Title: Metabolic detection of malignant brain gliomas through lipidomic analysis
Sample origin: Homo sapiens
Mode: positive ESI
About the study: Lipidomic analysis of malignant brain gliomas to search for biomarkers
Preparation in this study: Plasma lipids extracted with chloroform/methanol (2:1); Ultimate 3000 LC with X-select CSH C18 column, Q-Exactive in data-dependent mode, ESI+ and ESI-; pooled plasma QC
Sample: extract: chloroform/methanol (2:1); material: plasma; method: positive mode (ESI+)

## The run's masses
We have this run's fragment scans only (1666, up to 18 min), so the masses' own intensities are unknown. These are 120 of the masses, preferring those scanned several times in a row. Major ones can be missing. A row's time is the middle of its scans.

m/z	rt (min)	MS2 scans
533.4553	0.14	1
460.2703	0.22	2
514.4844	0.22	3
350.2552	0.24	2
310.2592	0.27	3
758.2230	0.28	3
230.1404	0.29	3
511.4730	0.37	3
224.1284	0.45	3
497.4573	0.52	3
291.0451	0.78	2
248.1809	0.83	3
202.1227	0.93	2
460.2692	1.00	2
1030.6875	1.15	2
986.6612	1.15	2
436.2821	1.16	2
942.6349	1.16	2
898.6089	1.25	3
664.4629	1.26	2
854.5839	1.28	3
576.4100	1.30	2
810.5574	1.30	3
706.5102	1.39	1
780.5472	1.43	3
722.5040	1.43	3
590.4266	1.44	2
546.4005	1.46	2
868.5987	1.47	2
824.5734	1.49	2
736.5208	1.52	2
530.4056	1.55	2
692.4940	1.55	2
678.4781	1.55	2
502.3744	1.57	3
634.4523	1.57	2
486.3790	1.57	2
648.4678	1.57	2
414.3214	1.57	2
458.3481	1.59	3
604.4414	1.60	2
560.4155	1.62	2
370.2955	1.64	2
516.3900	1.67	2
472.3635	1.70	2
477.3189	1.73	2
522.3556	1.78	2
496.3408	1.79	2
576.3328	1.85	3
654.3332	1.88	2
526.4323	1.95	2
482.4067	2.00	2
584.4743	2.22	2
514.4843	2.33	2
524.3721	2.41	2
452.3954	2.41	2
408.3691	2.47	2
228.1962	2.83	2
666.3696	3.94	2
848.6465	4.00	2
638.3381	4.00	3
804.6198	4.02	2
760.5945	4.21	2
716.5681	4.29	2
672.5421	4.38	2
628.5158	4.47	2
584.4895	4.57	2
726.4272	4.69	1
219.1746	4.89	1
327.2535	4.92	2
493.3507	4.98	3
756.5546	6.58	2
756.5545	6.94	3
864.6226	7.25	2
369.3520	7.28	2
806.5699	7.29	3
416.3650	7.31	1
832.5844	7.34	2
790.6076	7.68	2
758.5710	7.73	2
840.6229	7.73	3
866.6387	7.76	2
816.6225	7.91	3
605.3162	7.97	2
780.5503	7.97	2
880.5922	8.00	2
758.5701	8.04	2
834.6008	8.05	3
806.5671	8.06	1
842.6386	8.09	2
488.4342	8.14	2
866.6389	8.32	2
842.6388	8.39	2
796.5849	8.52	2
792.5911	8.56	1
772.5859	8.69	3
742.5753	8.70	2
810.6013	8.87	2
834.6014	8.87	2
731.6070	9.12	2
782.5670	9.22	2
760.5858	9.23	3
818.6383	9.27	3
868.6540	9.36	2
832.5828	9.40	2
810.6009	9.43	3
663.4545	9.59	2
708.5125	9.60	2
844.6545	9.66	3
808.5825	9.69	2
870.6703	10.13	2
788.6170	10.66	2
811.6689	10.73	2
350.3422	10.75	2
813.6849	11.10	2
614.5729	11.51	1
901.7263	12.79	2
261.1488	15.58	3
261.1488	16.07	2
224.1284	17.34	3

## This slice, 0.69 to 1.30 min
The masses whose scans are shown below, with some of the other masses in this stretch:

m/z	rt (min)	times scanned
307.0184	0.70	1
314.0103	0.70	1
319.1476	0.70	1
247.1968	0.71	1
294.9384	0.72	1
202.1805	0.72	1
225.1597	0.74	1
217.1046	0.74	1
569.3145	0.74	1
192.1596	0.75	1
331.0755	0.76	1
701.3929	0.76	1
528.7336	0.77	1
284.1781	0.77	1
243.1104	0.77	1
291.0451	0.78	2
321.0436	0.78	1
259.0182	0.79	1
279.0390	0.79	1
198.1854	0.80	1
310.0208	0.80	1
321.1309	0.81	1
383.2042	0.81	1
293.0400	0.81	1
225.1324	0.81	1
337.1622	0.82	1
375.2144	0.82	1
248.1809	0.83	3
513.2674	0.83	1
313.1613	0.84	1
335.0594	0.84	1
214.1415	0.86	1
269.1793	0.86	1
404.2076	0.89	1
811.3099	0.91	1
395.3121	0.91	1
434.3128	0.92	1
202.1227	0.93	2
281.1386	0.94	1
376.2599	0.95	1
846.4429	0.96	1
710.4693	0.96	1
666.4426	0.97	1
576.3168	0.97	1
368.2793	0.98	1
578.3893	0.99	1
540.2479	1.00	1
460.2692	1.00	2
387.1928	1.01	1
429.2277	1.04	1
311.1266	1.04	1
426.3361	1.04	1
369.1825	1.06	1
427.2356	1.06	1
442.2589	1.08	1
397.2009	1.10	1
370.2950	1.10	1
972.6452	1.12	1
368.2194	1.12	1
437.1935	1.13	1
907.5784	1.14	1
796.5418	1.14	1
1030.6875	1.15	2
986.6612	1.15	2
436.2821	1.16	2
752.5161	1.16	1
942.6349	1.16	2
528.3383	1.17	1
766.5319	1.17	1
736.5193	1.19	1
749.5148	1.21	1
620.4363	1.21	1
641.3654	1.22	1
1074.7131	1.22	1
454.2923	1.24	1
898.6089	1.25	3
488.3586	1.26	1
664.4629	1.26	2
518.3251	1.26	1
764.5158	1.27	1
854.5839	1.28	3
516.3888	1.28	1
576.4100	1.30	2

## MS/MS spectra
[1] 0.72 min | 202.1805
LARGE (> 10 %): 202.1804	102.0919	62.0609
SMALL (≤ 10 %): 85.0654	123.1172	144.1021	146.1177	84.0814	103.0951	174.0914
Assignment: [M+H]+, C11H23NO2, CC1(C)CC(O)CC(C)(C)N1CCO, 4-Hydroxy-1-(2-hydroxyethyl)-2,2,6,6-tetramethylpiperidine [level 2].
Peak assignments: m/z 62.0609 C2H8NO+; m/z 84.0814 C5H10N+ tetrahydropyridinium (piperidine type); m/z 85.0654 C5H9O+; m/z 102.0919 C5H12NO+; m/z 123.1172 C9H15+; m/z 146.1177 C7H16NO2+ (C4H8 lost); m/z 202.1804 C11H24NO2+ precursor

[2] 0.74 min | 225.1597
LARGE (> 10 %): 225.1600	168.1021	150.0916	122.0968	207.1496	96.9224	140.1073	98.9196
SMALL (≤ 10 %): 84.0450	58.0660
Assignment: C12H21N2O2+; most likely C12H20N2O2 as [M+H]+. No structure assigned. Confidence 0.92.
Peak assignments: m/z 58.0660 C3H8N+; m/z 84.0450 C4H6NO+; m/z 122.0968 C8H12N+; m/z 140.1073 C8H14NO+ (C4H7NO lost); m/z 150.0916 C9H12NO+ (C3H9NO lost); m/z 168.1021 C9H14NO2+ (C3H7N lost); m/z 207.1496 C12H19N2O+ (H2O lost); m/z 225.1600 C12H21N2O2+ precursor

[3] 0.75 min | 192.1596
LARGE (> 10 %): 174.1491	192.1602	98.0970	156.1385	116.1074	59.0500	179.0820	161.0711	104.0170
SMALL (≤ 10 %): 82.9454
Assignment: Formula C9H21NO3, ion [M+H]+. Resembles Triisopropanolamine (OC(C)CN(CC(C)O)CC(C)O) but not peak for peak; possibly an isomer.
Peak assignments: m/z 59.0500 C3H7O+; m/z 98.0970 C6H12N+; m/z 116.1074 C6H14NO+ (C3H8O2 lost); m/z 156.1385 C9H18NO+ (2 H2O lost); m/z 174.1491 C9H20NO2+ (H2O lost); m/z 192.1602 C9H22NO3+ precursor

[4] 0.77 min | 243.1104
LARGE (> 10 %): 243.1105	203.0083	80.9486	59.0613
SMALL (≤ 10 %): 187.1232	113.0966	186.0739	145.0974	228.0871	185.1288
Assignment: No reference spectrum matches. No confident formula. Fragments with one fitting formula: 145.0974 C6H13N2O2+, 113.0966 C7H13O+, 59.0613 C2H7N2+.

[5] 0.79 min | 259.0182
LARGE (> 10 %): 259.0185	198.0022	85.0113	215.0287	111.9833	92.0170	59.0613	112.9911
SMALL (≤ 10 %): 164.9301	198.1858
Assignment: C7H12N2NaO3S2+; most likely C7H12N2O3S2 as [M+Na]+. No structure assigned. Confidence 0.71.
Peak assignments: m/z 59.0613 C2H7N2+; m/z 85.0113 C4H5S+; m/z 92.0170 C2H6NOS+; m/z 111.9833 C2H3NNaOS+; m/z 198.0022 C6H9NNaOS2+ (CH3NO2 lost); m/z 215.0287 C6H12N2NaOS2+ (CO2 lost); m/z 259.0185 C7H12N2NaO3S2+ precursor
Structure candidates for C7H12N2O3S2 [M+Na]+, most likely first: NC(=O)CSSCC=CCOC(N)=O (in silico) 0.12; something else 0.88

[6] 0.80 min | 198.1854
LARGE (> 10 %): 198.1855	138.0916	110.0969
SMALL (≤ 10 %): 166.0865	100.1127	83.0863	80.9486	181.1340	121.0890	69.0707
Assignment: Tentative composition C12H24NO+.

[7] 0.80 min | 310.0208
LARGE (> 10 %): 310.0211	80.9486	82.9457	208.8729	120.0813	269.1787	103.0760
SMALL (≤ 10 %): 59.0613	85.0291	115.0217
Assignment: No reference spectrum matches. No confident formula. Fragments with one fitting formula: 103.0760 C5H11O2+, 85.0291 C4H5O2+.

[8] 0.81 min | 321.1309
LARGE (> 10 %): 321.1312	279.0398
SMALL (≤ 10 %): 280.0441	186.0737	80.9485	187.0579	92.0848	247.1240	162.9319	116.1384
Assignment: Tentative composition C15H22NaO6+. This ion alone may not settle the call.

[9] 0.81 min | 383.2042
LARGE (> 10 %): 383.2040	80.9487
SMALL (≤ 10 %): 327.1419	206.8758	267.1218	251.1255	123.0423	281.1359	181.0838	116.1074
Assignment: Tentative composition C18H32NaO7+.

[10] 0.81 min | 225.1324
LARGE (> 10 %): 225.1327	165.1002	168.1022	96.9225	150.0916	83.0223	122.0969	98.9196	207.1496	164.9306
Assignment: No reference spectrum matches. No confident formula.

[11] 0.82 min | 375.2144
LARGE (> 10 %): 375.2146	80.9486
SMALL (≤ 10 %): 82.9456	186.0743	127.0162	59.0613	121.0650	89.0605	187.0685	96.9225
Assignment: Tentative composition C20H32NaO5+. This scan alone may not settle the call.

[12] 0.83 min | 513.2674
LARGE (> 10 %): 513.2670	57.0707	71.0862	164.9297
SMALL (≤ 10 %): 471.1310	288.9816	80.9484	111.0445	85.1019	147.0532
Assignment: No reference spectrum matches. No confident formula. Fragments with one fitting formula: 111.0445 C6H7O2+, 85.1019 C6H13+, 71.0862 C5H11+, 57.0707 C4H9+.

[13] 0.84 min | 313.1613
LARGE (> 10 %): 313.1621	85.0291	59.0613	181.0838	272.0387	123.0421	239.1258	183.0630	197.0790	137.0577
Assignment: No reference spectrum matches. No confident formula. Fragments with one fitting formula: 85.0291 C4H5O2+, 59.0613 C2H7N2+.

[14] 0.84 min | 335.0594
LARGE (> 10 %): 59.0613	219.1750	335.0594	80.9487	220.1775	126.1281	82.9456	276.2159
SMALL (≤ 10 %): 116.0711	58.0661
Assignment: Likely inorganic or metal-containing ion. This scan alone may not settle the call. Confidence 0.78.

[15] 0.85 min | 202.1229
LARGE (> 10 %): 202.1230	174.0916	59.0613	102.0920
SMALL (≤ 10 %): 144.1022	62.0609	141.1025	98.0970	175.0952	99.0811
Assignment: C13H16NO+; most likely C13H15NO as [M+H]+. No structure assigned. Confidence 0.74.
Peak assignments: m/z 62.0609 C2H8NO+; m/z 98.0970 C6H12N+; m/z 102.0920 C5H12NO+; m/z 174.0916 C11H12NO+ (C2H4 lost); m/z 202.1230 C13H16NO+ precursor
Structure candidates for C13H15NO [M+H]+, most likely first: 6-ethoxy-2,4-dimethylquinoline, CCOc1ccc2nc(C)cc(C)c2c1 0.46; something else 0.54

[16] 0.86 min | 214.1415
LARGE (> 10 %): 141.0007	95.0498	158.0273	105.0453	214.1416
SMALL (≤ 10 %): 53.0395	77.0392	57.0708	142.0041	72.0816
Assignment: Ion formula C9H21NNaO3+; adduct and structure open. This ion alone may not settle the call. Much of the strong signal is not assigned to this ion.

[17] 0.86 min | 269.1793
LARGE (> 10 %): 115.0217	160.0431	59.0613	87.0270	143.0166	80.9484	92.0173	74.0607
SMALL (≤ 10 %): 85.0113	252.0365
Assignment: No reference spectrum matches. No confident formula.

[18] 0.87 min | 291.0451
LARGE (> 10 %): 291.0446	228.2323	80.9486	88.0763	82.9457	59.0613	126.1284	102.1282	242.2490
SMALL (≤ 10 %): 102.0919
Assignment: Likely inorganic or metal-containing ion. This scan alone may not settle the call. Confidence 0.78.

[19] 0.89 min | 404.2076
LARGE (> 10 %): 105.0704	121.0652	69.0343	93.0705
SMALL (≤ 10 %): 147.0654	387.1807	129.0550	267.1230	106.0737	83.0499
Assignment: C22H30NO6+; most likely C22H26O6 as [M+NH4]+. No structure assigned. Confidence 0.98.
Peak assignments: m/z 69.0343 C4H5O+; m/z 83.0499 C5H7O+; m/z 93.0705 C7H9+; m/z 105.0704 C8H9+; m/z 121.0652 C8H9O+; m/z 129.0550 C6H9O3+; m/z 147.0654 C6H11O4+
Structure candidates for C22H26O6 [M+NH4]+, most likely first: Cc1ccc(C2OC3COC(c4ccc(C)cc4)OC3C(C(O)CO)O2)cc1 0.47; Cc1ccc(C2OCC(C(O)C(O)C3COC(c4ccc(C)cc4)O3)O2)cc1 0.09; Cc1ccccc1C1OC2COC(c3ccccc3C)OC2C(C(O)CO)O1 0.04; Cc1ccc(C2OCC(C3OC(c4ccc(C)cc4)OC3C(O)CO)O2)cc1 0.03; something else 0.37

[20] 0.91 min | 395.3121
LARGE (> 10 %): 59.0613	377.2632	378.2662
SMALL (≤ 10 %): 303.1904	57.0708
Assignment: Ion formula C19H43N2O6+; adduct and structure open. This ion alone may not settle the call. Confidence 0.96.
Peak assignments: m/z 59.0613 C2H7N2+

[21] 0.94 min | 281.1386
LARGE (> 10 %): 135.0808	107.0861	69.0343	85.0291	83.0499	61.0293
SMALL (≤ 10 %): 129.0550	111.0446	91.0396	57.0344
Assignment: Ion formula C15H21O5+; adduct and structure open. Confidence 1.00.
Peak assignments: m/z 57.0344 C3H5O+; m/z 61.0293 C2H5O2+; m/z 69.0343 C4H5O+; m/z 83.0499 C5H7O+; m/z 85.0291 C4H5O2+; m/z 91.0396 C3H7O3+; m/z 107.0861 C8H11+; m/z 111.0446 C6H7O2+; m/z 129.0550 C6H9O3+; m/z 135.0808 C9H11O+
Structure candidates for C15H22O6 [M+H-H2O]+, most likely first: Cc1ccc(C2OC(CO)C(O)C(C(O)CO)O2)cc1C 0.27; Cc1ccc(C2OCC(O)C(C(O)C(O)CO)O2)cc1C 0.09; Cc1ccc(C2OCC(O)C(C(O)C(O)CO)O2)c(C)c1 0.07; something else 0.57

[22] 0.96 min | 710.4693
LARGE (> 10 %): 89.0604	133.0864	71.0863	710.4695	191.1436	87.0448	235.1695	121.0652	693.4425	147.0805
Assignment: C35H68NO13+; most likely C35H64O13 as [M+NH4]+. No structure assigned. Confidence 0.99.
Peak assignments: m/z 71.0863 C5H11+; m/z 87.0448 C4H7O2+; m/z 89.0604 C4H9O2+; m/z 121.0652 C8H9O+; m/z 133.0864 C6H13O3+; m/z 147.0805 C10H11O+; m/z 191.1436 C13H19O+; m/z 235.1695 C15H23O2+; m/z 710.4695 C35H68NO13+ precursor
Structure candidates for C35H64O13 [M+NH4]+, most likely first: CCC(C)(C)c1ccc(OCCOCCOCCOCCOCCOCCOCCOCCOCCOCCOCCOCCO)cc1 (in silico) 0.19; something else 0.81

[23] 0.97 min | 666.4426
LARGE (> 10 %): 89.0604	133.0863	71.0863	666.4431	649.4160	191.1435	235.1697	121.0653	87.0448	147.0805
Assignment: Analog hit: Nonoxynol-9 | CCCCCCCCCc1ccc(OCCOCCOCCOCCOCCOCCOCCOCCOCCO)cc1 | [M+NH4]+ | delta +31.9898 | +O2. Likely C33H60O12, observed as [M+NH4]+. Treat the relationship as a lead only.
Peak assignments: m/z 71.0863 C5H11+; m/z 87.0448 C4H7O2+; m/z 89.0604 C4H9O2+; m/z 121.0653 C8H9O+; m/z 133.0863 C6H13O3+; m/z 147.0805 C10H11O+; m/z 666.4431 C33H64NO12+ precursor

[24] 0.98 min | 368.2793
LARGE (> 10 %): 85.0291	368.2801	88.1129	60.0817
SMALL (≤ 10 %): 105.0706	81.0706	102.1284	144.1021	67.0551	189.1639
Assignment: Ion formula C21H38NO4+; adduct and structure open. Confidence 1.00. Likely class: Fatty Acyls.
Peak assignments: m/z 60.0817 C3H10N+; m/z 81.0706 C6H9+; m/z 85.0291 C4H5O2+; m/z 88.1129 C5H14N+; m/z 102.1284 C6H16N+; m/z 105.0706 C8H9+; m/z 144.1021 C7H14NO2+; m/z 368.2801 C21H38NO4+ precursor

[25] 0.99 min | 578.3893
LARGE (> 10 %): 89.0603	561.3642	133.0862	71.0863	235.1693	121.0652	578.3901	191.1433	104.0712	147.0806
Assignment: Ion formula C29H56NO10+; adduct and structure open. Confidence 0.97.
Peak assignments: m/z 71.0863 C5H11+; m/z 89.0603 C4H9O2+; m/z 121.0652 C8H9O+; m/z 133.0862 C6H13O3+; m/z 147.0806 C10H11O+; m/z 191.1433 C13H19O+; m/z 561.3642 C29H53O10+ (NH3 lost); m/z 578.3901 C29H56NO10+ precursor

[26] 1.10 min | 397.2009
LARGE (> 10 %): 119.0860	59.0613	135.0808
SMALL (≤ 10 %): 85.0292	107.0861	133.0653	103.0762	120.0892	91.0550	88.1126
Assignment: Ion formula C24H29O5+; adduct and structure open. Confidence 0.96.
Peak assignments: m/z 85.0292 C4H5O2+; m/z 103.0762 C5H11O2+; m/z 107.0861 C8H11+; m/z 119.0860 C9H11+; m/z 133.0653 C9H9O+; m/z 135.0808 C9H11O+
Structure candidates for C24H30O6 [M+H-H2O]+, most likely first: Dimethyldibenzylidene sorbitol, Cc1ccc(C2OC3COC(c4ccc(C)c(C)c4)OC3C(C(O)CO)O2)cc1C 0.21; Cc1ccc(C)c(C2OC3COC(c4cc(C)ccc4C)OC3C(C(O)CO)O2)c1 0.07; something else 0.72

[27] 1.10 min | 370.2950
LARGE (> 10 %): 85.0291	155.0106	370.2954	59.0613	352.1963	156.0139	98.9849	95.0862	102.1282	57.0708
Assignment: Lipid: CAR 14:1 (C21H39NO4, [M+H]+).
Peak assignments: m/z 57.0708 C4H9+; m/z 85.0291 C4H5O2+; m/z 95.0862 C7H11+; m/z 102.1282 C6H16N+; m/z 370.2954 C21H40NO4+ precursor

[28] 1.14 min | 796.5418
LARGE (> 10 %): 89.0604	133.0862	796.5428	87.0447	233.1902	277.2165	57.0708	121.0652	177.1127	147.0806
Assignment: C40H78NO14+; most likely C40H74O14 as [M+NH4]+. No structure assigned. Confidence 0.98.
Peak assignments: m/z 57.0708 C4H9+; m/z 87.0447 C4H7O2+; m/z 89.0604 C4H9O2+; m/z 121.0652 C8H9O+; m/z 133.0862 C6H13O3+; m/z 147.0806 C10H11O+; m/z 177.1127 C8H17O4+; m/z 233.1902 C16H25O+; m/z 796.5428 C40H78NO14+ precursor
Structure candidates for C40H74O14 [M+NH4]+, most likely first: Triton X-100.13, CC(C)(C)CC(C)(C)c1ccc(OCCOCCOCCOCCOCCOCCOCCOCCOCCOCCOCCOCCOCCO)cc1 0.48; CCCCCCCCc1ccc(OCCOCCOCCOCCOCCOCCOCCOCCOCCOCCOCCOCCOCCO)cc1 0.15; something else 0.37

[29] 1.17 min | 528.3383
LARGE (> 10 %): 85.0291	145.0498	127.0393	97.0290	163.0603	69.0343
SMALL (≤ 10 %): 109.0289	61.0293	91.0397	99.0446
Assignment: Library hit: CCCCCCCCCCCCOC1OC(CO)C(OC2OC(CO)C(O)C(O)C2O)C(O)C1O; C24H46O11; [M+NH4]+. Branching and double-bond position are not determined by this spectrum.
Peak assignments: m/z 61.0293 C2H5O2+; m/z 69.0343 C4H5O+; m/z 85.0291 C4H5O2+; m/z 91.0397 C3H7O3+; m/z 97.0290 C5H5O2+; m/z 99.0446 C5H7O2+; m/z 109.0289 C6H5O2+; m/z 127.0393 C6H7O3+; m/z 145.0498 C6H9O4+; m/z 163.0603 C6H11O5+

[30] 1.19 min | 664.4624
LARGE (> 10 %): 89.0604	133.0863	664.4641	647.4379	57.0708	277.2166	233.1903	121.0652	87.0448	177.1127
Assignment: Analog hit: Nonoxynol-9 | CCCCCCCCCc1ccc(OCCOCCOCCOCCOCCOCCOCCOCCOCCO)cc1 | [M+NH4]+ | delta +30.0106 | +CH2O. Formula C34H62O11, [M+NH4]+. The formula is firmer than the structure.
Peak assignments: m/z 57.0708 C4H9+; m/z 87.0448 C4H7O2+; m/z 89.0604 C4H9O2+; m/z 121.0652 C8H9O+; m/z 133.0863 C6H13O3+; m/z 177.1127 C8H17O4+; m/z 277.2166 C18H29O2+; m/z 647.4379 C34H63O11+ (NH3 lost); m/z 664.4641 C34H66NO11+ precursor

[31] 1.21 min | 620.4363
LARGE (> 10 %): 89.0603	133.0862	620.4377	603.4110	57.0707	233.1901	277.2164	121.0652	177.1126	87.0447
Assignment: C32H62NO10+; most likely C32H58O10 as [M+NH4]+. No structure assigned. Confidence 1.00.
Peak assignments: m/z 57.0707 C4H9+; m/z 87.0447 C4H7O2+; m/z 89.0603 C4H9O2+; m/z 121.0652 C8H9O+; m/z 133.0862 C6H13O3+; m/z 177.1126 C8H17O4+; m/z 620.4377 C32H62NO10+ precursor
Structure candidates for C32H58O10 [M+NH4]+, most likely first: Igepal CA, CC(C)(C)CC(C)(C)c1ccc(OCCOCCOCCOCCOCCOCCOCCOCCOCCO)cc1 0.48; CCCCCCCCc1ccc(OCCOCCOCCOCCOCCOCCOCCOCCOCCO)cc1 0.10; something else 0.42

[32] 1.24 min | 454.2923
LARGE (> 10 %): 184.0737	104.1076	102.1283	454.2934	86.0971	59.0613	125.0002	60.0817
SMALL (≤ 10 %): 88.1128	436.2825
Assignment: Fragments are those of a lysophosphatidylcholine. Mass fits LPC 13:0, C21H44NO7P, as [M+H]+.
Peak assignments: m/z 60.0817 C3H10N+; m/z 86.0971 C5H12N+; m/z 88.1128 C5H14N+; m/z 102.1283 C6H16N+; m/z 104.1076 C5H14NO+; m/z 125.0002 C2H6O4P+; m/z 184.0737 C5H15NO4P+; m/z 454.2934 C21H45NO7P+ precursor

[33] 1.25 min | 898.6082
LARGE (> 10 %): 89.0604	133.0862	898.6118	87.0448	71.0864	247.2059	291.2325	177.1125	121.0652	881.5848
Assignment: [M+NH4]+ of C45H84O16; a weak lead is CCCCCCCCCc1ccc(OCCOCCOCCOCCOCCOCCOCCOCCOCCOCCOCCOCCOCCOCCOCCO)cc1 or something close to it. Confidence 0.52.
Peak assignments: m/z 71.0864 C5H11+; m/z 87.0448 C4H7O2+; m/z 89.0604 C4H9O2+; m/z 121.0652 C8H9O+; m/z 133.0862 C6H13O3+; m/z 177.1125 C8H17O4+; m/z 291.2325 C19H31O2+; m/z 881.5848 C45H85O16+ (NH3 lost); m/z 898.6118 C45H88NO16+ precursor
Structure candidates for C45H84O16 [M+NH4]+, most likely first: CCCCCCCCCc1ccc(OCCOCCOCCOCCOCCOCCOCCOCCOCCOCCOCCOCCOCCOCCOCCO)cc1 0.39; CCC(C)CCC(CC)c1ccc(OCCOCCOCCOCCOCCOCCOCCOCCOCCOCCOCCOCCOCCOCCOCCO)cc1 0.04; something else 0.57

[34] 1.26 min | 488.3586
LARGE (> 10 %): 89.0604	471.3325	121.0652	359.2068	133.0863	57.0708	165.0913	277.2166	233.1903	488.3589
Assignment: Likely CC(C)(C)CC(C)(C)c1ccc(OCCOCCOCCOCCOCCOCCO)cc1 (C26H46O7, [M+NH4]+). Confidence 0.78.
Peak assignments: m/z 57.0708 C4H9+ from *C(C)(C)C; m/z 121.0652 C8H9O+; m/z 165.0913 C10H13O2+; m/z 233.1903 C16H25O+ from *CCOc1ccc(C(C)(C)CC(C)(C)C)cc1; m/z 471.3325 C26H47O7+ (NH3 lost); m/z 488.3589 C26H50NO7+ precursor
Structure candidates for C26H46O7 [M+NH4]+, most likely first: CC(C)(C)CC(C)(C)c1ccc(OCCOCCOCCOCCOCCOCCO)cc1 0.78; something else 0.22

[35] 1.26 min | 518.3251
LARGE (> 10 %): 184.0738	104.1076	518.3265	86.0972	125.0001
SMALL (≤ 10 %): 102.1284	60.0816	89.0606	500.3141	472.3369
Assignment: Fragments are those of a lysophosphatidylcholine. Mass fits LPC 18:3, C26H48NO7P, as [M+H]+.
Peak assignments: m/z 60.0816 C3H10N+; m/z 86.0972 C5H12N+; m/z 102.1284 C6H16N+; m/z 104.1076 C5H14NO+; m/z 125.0001 C2H6O4P+; m/z 184.0738 C5H15NO4P+; m/z 518.3265 C26H49NO7P+ precursor

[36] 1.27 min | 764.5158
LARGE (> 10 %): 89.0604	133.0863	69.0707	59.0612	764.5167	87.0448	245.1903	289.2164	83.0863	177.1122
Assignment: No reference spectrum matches. No confident formula. Fragments with one fitting formula: 133.0863 C6H13O3+, 89.0604 C4H9O2+, 87.0448 C4H7O2+, 83.0863 C6H11+, 69.0707 C5H9+, 59.0612 C2H7N2+.

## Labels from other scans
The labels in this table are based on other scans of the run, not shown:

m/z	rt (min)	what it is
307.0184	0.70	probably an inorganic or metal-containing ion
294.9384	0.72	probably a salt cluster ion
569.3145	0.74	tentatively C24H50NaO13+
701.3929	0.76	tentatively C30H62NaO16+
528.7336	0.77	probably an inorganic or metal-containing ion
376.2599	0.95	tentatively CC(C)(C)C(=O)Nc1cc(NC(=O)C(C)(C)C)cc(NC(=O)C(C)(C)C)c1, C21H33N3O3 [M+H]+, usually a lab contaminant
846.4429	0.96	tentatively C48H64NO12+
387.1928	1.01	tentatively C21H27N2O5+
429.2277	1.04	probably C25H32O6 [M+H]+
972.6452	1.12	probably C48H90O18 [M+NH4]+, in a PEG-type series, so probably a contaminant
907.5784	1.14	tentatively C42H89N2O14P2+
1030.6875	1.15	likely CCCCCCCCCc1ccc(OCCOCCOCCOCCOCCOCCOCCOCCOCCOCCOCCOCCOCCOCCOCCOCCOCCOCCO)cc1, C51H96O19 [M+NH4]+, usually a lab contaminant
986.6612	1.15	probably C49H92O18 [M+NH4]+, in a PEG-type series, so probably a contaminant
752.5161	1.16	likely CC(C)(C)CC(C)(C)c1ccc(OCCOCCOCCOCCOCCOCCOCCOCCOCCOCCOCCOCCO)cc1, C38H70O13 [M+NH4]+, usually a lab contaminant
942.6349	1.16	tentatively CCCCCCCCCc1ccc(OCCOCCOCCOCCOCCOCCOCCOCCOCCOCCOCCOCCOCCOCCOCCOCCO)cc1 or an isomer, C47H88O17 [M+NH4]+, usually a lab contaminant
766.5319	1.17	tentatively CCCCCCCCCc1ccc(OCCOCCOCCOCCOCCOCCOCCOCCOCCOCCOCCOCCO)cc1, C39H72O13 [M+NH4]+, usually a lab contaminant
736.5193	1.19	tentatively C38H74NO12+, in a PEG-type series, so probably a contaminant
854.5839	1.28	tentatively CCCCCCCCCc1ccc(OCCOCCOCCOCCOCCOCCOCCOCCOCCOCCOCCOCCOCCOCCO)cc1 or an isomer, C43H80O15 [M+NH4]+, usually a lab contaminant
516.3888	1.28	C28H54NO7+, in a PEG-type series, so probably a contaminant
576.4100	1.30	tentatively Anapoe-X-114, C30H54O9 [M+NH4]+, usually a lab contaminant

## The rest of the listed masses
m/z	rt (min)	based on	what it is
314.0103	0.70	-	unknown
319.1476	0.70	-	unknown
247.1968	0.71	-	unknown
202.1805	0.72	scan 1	putatively 4-Hydroxy-1-(2-hydroxyethyl)-2,2,6,6-tetramethylpiperidine, C11H23NO2 [M+H]+, usually a lab contaminant
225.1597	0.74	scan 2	probably C12H20N2O2 [M+H]+
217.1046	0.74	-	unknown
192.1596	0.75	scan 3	tentatively Triisopropanolamine or an isomer, C9H21NO3 [M+H]+, usually a lab contaminant
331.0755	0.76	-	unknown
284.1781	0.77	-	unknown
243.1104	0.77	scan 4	unknown
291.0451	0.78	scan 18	probably an inorganic or metal-containing ion
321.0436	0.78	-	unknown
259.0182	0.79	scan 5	probably C7H12N2O3S2 [M+Na]+
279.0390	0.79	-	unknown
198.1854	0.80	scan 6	tentatively C12H24NO+
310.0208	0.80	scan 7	unknown
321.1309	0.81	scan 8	tentatively C15H22NaO6+
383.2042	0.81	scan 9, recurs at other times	tentatively C18H32NaO7+ (perhaps background, or a peak's tail)
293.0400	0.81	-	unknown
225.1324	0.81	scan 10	unknown
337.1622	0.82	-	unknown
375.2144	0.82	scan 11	tentatively C20H32NaO5+
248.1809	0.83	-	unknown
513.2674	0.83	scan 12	unknown
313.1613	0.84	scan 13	unknown
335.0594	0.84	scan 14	probably an inorganic or metal-containing ion
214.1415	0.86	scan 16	probably C9H21NNaO3+ (the spectrum may be mixed)
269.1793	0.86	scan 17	unknown
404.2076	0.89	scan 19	probably C22H26O6 [M+NH4]+
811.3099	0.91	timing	probably [2M+K]+ of the molecule that gives 404.2076 (C22H26O6)
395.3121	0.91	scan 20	probably C19H43N2O6+
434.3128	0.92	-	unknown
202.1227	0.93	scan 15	probably C13H15NO [M+H]+
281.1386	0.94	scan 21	C15H21O5+
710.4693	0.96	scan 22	probably C35H64O13 [M+NH4]+
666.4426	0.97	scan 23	probably C33H60O12 [M+NH4]+
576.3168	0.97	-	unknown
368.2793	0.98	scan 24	C21H38NO4+
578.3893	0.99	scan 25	C29H56NO10+
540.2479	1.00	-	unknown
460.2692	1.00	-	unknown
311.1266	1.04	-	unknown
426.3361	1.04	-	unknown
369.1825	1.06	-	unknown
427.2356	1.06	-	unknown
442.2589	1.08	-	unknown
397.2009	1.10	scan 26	C24H29O5+
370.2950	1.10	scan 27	CAR 14:1, C21H39NO4 [M+H]+, though it lies in a PEG-type series
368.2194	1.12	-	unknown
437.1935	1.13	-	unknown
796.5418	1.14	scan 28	probably C40H74O14 [M+NH4]+, in a PEG-type series, so probably a contaminant
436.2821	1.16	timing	probably [M+H-H2O]+ of the molecule that gives 454.2923 (LPC 13:0)
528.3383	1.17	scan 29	putatively CCCCCCCCCCCCOC1OC(CO)C(OC2OC(CO)C(O)C(O)C2O)C(O)C1O or an isomer, C24H46O11 [M+NH4]+, usually a lab contaminant
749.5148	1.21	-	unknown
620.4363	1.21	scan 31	probably C32H58O10 [M+NH4]+, in a PEG-type series, so probably a contaminant
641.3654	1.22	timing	probably [M+K]+ of the molecule that gives 620.4363 (C32H58O10), in a PEG-type series, so probably a contaminant
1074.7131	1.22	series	likely a PEG-type polymer or detergent, in a series 44.026 Da apart in neutral mass
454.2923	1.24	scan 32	LPC 13:0, C21H44NO7P [M+H]+
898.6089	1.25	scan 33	tentatively CCCCCCCCCc1ccc(OCCOCCOCCOCCOCCOCCOCCOCCOCCOCCOCCOCCOCCOCCOCCO)cc1 or an isomer, C45H84O16 [M+NH4]+, usually a lab contaminant
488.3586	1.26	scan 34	likely CC(C)(C)CC(C)(C)c1ccc(OCCOCCOCCOCCOCCOCCO)cc1, C26H46O7 [M+NH4]+, usually a lab contaminant
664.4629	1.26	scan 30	probably C34H62O11 [M+NH4]+, in a PEG-type series, so probably a contaminant
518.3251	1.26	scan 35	LPC 18:3, C26H48NO7P [M+H]+
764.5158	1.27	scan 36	unknown

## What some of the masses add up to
- At 0.89 min, 2 masses probably come from one molecule, C22H26O6: 404.2076 [M+NH4]+ and 811.3099 [2M+K]+.
- At 1.21 min, 2 masses probably come from one molecule, C32H58O10, in a PEG-type series, so probably a contaminant: 620.4363 [M+NH4]+ and 641.3654 [M+K]+.
- At 1.24 min, 2 masses probably come from one molecule, LPC 13:0 (C21H44NO7P): 454.2923 [M+H]+ and 436.2821 [M+H-H2O]+.